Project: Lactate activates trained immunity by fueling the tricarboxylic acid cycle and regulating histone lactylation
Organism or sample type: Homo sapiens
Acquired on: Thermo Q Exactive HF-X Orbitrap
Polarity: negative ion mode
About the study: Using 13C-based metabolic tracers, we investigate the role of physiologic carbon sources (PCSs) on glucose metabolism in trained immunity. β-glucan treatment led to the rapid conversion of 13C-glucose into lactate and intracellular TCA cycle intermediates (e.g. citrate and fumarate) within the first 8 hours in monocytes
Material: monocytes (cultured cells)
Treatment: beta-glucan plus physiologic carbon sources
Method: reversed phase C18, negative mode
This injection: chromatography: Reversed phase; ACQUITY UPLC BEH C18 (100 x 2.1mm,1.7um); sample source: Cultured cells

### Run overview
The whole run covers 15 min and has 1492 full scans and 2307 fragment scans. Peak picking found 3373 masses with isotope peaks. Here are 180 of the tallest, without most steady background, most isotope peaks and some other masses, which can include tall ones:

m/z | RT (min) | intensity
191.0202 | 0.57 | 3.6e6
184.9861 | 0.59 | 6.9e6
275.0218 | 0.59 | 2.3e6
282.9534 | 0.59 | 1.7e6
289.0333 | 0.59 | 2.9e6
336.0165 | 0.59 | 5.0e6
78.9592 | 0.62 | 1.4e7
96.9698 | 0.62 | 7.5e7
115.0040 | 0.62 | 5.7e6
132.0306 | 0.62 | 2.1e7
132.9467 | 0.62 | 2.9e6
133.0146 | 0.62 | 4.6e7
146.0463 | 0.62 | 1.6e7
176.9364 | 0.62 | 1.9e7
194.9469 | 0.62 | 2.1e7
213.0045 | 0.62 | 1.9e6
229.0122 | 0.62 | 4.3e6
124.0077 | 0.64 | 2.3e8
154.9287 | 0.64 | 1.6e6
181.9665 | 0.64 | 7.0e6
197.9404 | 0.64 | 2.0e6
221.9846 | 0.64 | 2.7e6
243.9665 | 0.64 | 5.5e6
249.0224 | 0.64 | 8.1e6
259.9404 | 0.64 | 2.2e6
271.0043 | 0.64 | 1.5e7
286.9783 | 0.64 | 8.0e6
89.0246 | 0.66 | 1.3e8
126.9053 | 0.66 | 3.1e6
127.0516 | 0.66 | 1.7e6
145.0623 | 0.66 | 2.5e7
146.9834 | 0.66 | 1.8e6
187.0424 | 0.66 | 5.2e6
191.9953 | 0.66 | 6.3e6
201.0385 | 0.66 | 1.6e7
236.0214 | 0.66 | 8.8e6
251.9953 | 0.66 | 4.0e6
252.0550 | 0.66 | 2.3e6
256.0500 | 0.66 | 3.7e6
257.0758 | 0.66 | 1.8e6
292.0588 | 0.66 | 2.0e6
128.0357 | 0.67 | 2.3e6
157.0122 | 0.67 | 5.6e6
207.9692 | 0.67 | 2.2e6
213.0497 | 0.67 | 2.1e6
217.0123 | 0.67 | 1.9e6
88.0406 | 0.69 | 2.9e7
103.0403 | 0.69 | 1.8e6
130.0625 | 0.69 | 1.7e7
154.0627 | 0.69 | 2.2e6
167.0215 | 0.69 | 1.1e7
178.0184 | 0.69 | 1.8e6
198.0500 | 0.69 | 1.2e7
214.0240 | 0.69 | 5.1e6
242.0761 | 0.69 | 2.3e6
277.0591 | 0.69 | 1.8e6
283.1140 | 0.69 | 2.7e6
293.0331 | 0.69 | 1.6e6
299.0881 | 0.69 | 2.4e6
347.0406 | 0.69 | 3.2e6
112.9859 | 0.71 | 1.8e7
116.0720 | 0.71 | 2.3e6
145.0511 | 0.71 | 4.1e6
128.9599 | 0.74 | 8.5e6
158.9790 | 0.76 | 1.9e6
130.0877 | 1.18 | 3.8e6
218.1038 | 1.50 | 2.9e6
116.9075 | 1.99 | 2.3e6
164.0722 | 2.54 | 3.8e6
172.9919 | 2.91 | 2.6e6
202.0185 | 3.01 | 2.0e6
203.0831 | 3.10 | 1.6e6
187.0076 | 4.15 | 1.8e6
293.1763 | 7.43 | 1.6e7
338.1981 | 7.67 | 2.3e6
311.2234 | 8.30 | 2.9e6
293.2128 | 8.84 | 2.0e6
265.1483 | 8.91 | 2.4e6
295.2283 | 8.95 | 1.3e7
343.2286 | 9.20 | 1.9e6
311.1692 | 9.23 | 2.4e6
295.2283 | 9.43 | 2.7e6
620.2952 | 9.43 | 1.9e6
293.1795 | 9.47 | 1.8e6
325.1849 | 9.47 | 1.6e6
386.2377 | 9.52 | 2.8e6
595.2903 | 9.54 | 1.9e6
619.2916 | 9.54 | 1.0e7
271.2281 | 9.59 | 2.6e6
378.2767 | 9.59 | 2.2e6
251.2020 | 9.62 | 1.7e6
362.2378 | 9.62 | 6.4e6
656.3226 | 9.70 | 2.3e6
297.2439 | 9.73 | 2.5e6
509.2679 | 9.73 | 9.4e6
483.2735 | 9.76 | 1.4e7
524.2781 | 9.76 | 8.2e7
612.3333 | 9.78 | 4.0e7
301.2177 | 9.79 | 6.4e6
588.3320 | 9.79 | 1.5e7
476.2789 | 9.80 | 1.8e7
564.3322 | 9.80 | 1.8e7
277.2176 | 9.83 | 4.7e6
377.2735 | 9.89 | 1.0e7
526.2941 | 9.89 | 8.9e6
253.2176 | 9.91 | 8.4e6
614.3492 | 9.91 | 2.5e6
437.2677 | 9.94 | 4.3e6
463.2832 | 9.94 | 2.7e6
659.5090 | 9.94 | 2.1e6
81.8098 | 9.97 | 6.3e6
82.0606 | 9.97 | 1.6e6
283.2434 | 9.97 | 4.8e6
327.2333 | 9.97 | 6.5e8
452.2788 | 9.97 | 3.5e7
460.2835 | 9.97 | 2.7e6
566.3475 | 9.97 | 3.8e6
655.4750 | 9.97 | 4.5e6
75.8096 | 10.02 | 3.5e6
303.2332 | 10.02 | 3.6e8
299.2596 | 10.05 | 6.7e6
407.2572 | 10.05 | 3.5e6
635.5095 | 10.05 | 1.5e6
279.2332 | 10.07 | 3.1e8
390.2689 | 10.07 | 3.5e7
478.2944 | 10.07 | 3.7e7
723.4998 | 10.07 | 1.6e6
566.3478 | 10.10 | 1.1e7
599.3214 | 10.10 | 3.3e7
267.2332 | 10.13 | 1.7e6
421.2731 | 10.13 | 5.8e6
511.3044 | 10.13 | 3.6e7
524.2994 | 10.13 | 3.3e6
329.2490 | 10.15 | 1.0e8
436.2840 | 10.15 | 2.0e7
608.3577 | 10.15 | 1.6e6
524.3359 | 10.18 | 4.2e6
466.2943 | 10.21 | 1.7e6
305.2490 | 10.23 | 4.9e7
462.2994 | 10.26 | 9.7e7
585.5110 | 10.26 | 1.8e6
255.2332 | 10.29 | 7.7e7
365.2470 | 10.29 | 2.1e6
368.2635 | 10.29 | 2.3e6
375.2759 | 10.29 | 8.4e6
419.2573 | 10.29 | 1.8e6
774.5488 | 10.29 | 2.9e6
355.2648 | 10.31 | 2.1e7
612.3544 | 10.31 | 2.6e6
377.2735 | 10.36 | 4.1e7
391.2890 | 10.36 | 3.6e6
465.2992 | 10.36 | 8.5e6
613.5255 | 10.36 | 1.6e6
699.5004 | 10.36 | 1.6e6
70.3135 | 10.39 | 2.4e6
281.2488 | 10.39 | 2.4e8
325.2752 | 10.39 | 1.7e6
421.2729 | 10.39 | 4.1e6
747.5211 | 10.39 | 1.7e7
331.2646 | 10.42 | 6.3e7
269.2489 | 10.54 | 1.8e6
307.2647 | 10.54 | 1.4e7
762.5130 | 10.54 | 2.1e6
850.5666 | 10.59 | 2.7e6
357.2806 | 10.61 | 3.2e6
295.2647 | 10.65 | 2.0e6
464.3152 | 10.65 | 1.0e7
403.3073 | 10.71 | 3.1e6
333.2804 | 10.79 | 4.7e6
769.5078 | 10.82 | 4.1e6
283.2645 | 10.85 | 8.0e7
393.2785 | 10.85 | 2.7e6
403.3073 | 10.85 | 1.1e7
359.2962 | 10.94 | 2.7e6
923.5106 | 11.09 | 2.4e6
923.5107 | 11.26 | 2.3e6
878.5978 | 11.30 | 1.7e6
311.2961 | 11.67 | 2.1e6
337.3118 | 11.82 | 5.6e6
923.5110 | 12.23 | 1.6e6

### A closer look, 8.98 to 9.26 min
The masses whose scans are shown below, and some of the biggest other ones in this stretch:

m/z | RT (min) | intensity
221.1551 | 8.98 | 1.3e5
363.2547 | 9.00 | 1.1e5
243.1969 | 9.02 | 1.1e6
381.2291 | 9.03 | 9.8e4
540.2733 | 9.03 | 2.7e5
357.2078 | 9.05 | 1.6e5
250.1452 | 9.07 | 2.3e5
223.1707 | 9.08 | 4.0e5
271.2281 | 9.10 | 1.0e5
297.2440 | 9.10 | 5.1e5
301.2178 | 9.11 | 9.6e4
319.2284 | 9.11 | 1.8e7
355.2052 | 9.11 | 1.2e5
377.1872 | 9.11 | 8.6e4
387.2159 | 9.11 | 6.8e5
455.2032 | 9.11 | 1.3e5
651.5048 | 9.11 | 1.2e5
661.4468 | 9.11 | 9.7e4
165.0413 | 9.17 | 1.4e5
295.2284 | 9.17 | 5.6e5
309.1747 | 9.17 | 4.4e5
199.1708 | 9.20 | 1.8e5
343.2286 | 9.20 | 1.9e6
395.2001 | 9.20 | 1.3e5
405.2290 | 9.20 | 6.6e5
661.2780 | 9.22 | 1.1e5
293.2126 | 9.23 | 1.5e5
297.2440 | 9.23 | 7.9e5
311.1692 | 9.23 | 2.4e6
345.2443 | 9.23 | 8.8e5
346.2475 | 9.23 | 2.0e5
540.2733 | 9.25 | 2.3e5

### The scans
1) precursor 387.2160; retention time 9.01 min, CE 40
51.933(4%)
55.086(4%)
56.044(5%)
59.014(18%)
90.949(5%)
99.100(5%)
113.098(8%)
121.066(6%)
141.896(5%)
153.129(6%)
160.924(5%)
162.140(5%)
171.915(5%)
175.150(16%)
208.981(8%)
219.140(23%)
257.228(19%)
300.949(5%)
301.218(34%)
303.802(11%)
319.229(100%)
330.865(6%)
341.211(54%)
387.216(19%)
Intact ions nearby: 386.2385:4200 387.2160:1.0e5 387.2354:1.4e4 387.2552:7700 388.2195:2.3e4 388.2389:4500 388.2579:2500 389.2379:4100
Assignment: Ion formula C21H32NaO5-; adduct and structure open. Estimated probability 0.93. Likely class: Fatty Acyls. Another ion of the same compound would help confirm this.

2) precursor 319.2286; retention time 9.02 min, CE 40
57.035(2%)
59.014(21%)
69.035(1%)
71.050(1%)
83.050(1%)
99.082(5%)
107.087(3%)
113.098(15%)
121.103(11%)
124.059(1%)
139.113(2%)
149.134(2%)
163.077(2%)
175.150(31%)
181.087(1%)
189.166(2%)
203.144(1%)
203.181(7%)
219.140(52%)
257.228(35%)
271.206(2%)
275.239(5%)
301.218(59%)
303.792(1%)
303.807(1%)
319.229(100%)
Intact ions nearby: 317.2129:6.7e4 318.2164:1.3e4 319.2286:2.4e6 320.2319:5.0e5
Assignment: Assigned product ions: 301.218 C20H29O2-, 257.228 C19H29-, 219.140 C14H19O2-, 175.150 C13H19-. Ion formula C20H31O3-; adduct and structure open. Estimated probability 1.00. Likely class: Fatty Acyls.

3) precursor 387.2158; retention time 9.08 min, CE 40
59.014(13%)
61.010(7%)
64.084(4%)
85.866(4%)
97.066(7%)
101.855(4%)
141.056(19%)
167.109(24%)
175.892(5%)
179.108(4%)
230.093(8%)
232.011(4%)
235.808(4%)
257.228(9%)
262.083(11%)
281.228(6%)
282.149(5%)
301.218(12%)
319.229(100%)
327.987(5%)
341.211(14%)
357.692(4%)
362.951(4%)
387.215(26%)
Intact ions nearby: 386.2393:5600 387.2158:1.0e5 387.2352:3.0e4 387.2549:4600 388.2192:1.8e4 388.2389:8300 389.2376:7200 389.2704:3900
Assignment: Elutes with scan 2, and the two masses fit one molecule, C20H32O3, as [M-H]- there and [M-H+HCOONa]- here. That would make the ion C21H32NaO5-.

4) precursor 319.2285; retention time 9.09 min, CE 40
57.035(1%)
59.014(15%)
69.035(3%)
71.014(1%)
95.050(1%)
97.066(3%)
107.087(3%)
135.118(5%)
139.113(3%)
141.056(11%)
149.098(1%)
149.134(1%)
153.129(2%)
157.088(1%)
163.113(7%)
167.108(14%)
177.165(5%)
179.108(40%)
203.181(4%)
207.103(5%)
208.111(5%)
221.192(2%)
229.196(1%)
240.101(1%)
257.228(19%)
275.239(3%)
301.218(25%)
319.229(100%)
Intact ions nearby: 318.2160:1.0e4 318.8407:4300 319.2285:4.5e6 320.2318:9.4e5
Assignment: The precursor loses H2O (water) to 301.218. Marker ions: 59.014 acetate or sugar cross-ring ion. C20H32O3, seen as [M-H]-: FA 20:4;O. The places of the oxygens and of any double bond are not determined. (fatty acid)

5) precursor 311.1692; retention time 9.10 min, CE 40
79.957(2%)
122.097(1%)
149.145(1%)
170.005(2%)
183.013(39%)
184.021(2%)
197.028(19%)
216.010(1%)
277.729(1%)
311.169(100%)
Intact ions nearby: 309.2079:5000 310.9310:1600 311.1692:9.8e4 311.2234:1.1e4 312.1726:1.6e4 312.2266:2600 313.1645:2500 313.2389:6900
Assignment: Peaks explained: 197.028 C9H9O3S-, 183.013 C8H7O3S-. Ion C17H27O3S-, likely [M-H]- of C17H28O3S; structure open. Estimated probability 0.97. Likely class: Benzene and substituted derivatives.
Candidates for C17H28O3S [M-H]-, with the chance of each: 4-undecan-3-ylbenzenesulfonic acid, CCCCCCCCC(CC)c1ccc(S(=O)(=O)O)cc1 0.13 | 4-undecan-6-ylbenzenesulfonic acid, CCCCCC(CCCCC)c1ccc(S(=O)(=O)O)cc1 0.11 | C11-LAS, CCCCCCC(CCCC)c1ccc(S(=O)(=O)O)cc1 0.07 | 4-undecan-2-ylbenzenesulfonic acid, CCCCCCCCCC(C)c1ccc(S(=O)(=O)O)cc1 0.07 | other 0.62

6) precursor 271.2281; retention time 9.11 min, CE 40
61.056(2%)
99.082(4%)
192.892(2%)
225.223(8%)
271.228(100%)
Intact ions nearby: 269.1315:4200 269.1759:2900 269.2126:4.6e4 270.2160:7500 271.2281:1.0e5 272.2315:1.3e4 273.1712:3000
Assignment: Fragments: 225.223 C15H29O-, 99.082 C6H11O-. Ion formula C16H31O3-; adduct and structure open. Estimated probability 0.99. Likely class: Fatty Acyls.

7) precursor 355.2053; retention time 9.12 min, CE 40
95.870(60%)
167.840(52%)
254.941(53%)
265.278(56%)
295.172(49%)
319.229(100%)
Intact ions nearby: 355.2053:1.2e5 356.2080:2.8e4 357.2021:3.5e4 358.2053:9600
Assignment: Appears at about the same time as scan 4, and together they fit one molecule, C20H32O3, as [M-H]- there and [M+Cl]- here. So this ion is probably C20H32ClO3-.

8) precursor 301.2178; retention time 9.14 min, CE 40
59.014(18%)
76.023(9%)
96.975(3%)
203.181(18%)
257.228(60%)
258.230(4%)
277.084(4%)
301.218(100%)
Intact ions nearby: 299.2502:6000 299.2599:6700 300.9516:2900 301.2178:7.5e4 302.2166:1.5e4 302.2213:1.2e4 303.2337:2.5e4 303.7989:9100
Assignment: Comes out with scan 4, and together they fit one molecule, C20H32O3, as [M-H]- there and [M-H-H2O]- here. From this scan alone: Fragment formulas: 257.228 C19H29-, 203.181 C15H23-, 59.014 C2H3O2-. Likely the lipid FA 20:5 (C20H30O2, [M-H]-). Estimated probability 0.89.

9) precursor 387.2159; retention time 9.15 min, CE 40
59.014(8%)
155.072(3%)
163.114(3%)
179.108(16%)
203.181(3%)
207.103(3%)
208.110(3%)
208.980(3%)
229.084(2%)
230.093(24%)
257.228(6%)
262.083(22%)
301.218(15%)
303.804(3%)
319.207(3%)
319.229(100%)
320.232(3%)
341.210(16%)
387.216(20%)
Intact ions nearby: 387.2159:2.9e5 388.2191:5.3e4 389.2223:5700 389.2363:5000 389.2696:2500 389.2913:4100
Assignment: Elutes with scan 4, and the two masses fit one molecule, C20H32O3, as [M-H]- there and [M-H+HCOONa]- here. So this ion is probably C21H32NaO5-.

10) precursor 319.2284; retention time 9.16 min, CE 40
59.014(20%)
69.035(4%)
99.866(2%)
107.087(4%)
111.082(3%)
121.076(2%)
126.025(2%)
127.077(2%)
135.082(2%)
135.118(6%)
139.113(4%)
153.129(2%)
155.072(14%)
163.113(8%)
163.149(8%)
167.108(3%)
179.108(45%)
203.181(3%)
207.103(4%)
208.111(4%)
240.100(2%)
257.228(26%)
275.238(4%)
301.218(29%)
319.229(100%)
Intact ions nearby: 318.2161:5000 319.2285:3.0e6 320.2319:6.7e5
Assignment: Assigned ions: 301.218 C20H29O2-, 179.108 C11H15O2-. C20H32O3, seen as [M-H]-: FA 20:4;O. Class: fatty acid.

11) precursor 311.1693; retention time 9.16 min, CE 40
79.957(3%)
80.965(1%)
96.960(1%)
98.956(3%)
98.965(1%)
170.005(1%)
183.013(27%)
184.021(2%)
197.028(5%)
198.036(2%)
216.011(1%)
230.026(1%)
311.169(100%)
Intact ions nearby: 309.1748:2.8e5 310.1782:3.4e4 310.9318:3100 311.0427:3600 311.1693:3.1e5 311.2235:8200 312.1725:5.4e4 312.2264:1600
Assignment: Assigned product ions: 197.028 C9H9O3S-, 183.013 C8H7O3S-. Ion C17H27O3S-, likely [M-H]- of C17H28O3S; structure open. Estimated probability 0.97. Likely class: Benzene and substituted derivatives.
Candidates for C17H28O3S [M-H]-, with the chance of each: 4-undecan-3-ylbenzenesulfonic acid, CCCCCCCCC(CC)c1ccc(S(=O)(=O)O)cc1 0.13 | 4-undecan-6-ylbenzenesulfonic acid, CCCCCC(CCCCC)c1ccc(S(=O)(=O)O)cc1 0.11 | C11-LAS, CCCCCCC(CCCC)c1ccc(S(=O)(=O)O)cc1 0.07 | 4-undecan-2-ylbenzenesulfonic acid, CCCCCCCCCC(C)c1ccc(S(=O)(=O)O)cc1 0.07 | other 0.62

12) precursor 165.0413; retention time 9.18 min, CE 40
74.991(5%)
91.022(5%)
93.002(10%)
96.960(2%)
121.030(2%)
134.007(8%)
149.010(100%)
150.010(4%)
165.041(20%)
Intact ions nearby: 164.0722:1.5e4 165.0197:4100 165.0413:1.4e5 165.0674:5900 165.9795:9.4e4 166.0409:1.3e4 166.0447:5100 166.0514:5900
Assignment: Tentative formulas, best first: C6H13OS2-, score 0.53; C6H5N4O2-, score 0.19. Under C6H13OS2-: assigned product ions: 149.010 C5H9OS2-, 91.022 C3H7OS-.

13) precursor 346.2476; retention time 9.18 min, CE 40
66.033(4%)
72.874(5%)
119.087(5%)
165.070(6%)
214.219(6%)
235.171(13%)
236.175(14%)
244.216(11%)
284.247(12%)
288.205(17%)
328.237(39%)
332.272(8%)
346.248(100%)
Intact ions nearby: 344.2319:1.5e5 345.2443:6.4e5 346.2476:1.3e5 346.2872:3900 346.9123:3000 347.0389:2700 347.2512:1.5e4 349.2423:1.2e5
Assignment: Ion formula C22H33O3-; adduct and structure open. What was isolated is the M+1 isotope of that ion.

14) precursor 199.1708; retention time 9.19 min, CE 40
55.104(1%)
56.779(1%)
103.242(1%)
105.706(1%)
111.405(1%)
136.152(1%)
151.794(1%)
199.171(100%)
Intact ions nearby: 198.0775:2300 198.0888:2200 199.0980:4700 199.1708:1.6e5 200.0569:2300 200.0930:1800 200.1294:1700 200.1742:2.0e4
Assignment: Ion formula C12H23O2-; adduct and structure open. A better scan would help confirm this.

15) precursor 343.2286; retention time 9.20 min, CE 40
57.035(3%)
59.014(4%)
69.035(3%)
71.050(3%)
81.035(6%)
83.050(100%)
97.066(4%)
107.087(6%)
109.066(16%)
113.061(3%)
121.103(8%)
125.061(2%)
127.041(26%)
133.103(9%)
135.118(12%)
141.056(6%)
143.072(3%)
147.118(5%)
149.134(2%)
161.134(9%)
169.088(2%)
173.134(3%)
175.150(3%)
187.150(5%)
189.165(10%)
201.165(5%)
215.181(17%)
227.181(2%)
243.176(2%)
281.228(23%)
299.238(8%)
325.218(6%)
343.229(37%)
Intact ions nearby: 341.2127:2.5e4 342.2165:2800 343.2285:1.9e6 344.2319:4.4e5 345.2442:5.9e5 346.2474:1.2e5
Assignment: Peaks explained: 281.228 C21H29-, 127.041 C6H7O3-, 83.050 C5H7O-. Ion formula C22H31O3-; adduct and structure open. Estimated probability 1.00.

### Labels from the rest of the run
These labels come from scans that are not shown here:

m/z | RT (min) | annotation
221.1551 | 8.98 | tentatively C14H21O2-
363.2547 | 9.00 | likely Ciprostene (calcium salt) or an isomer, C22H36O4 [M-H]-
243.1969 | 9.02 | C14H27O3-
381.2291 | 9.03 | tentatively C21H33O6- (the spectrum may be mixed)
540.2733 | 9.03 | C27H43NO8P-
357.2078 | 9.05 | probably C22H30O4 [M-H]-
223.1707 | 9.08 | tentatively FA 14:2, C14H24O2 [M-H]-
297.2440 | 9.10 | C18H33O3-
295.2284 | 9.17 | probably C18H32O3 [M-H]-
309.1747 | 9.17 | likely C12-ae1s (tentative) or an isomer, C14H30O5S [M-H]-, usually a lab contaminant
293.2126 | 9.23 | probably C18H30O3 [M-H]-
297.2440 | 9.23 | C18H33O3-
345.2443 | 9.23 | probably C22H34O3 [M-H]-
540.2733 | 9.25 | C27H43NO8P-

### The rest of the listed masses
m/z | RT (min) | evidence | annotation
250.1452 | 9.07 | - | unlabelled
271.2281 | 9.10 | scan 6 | C16H31O3-
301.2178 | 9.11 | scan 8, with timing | likely FA 20:5, C20H30O2 [M-H]-, though it may just be [M-H-H2O]- of the molecule that gives 319.2284 (putatively FA 20:4;O)
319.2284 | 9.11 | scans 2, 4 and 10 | putatively FA 20:4;O, C20H32O3 [M-H]-
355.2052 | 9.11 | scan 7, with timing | probably [M+Cl]- of the molecule that gives 319.2284 (putatively FA 20:4;O)
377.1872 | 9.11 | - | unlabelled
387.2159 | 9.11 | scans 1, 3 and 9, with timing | probably [M-H+HCOONa]- of the molecule that gives 319.2284 (putatively FA 20:4;O)
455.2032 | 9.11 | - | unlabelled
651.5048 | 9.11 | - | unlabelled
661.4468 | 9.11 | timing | probably [2M+Na-2H]- of the molecule that gives 319.2284 (putatively FA 20:4;O)
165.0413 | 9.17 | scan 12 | unlabelled
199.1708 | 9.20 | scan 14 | probably C12H23O2-
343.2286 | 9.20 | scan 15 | C22H31O3-
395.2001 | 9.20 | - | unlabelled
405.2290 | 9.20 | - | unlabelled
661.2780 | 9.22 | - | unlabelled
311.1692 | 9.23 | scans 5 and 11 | probably C17H28O3S [M-H]-
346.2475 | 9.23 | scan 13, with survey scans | probably an isotope peak of 345.2443

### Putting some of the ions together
- At 9.11 min, 4 masses probably come from one molecule, putatively FA 20:4;O (C20H32O3): 319.2284 [M-H]-, 355.2052 [M+Cl]-, 387.2159 [M-H+HCOONa]- and 661.4468 [2M+Na-2H]-.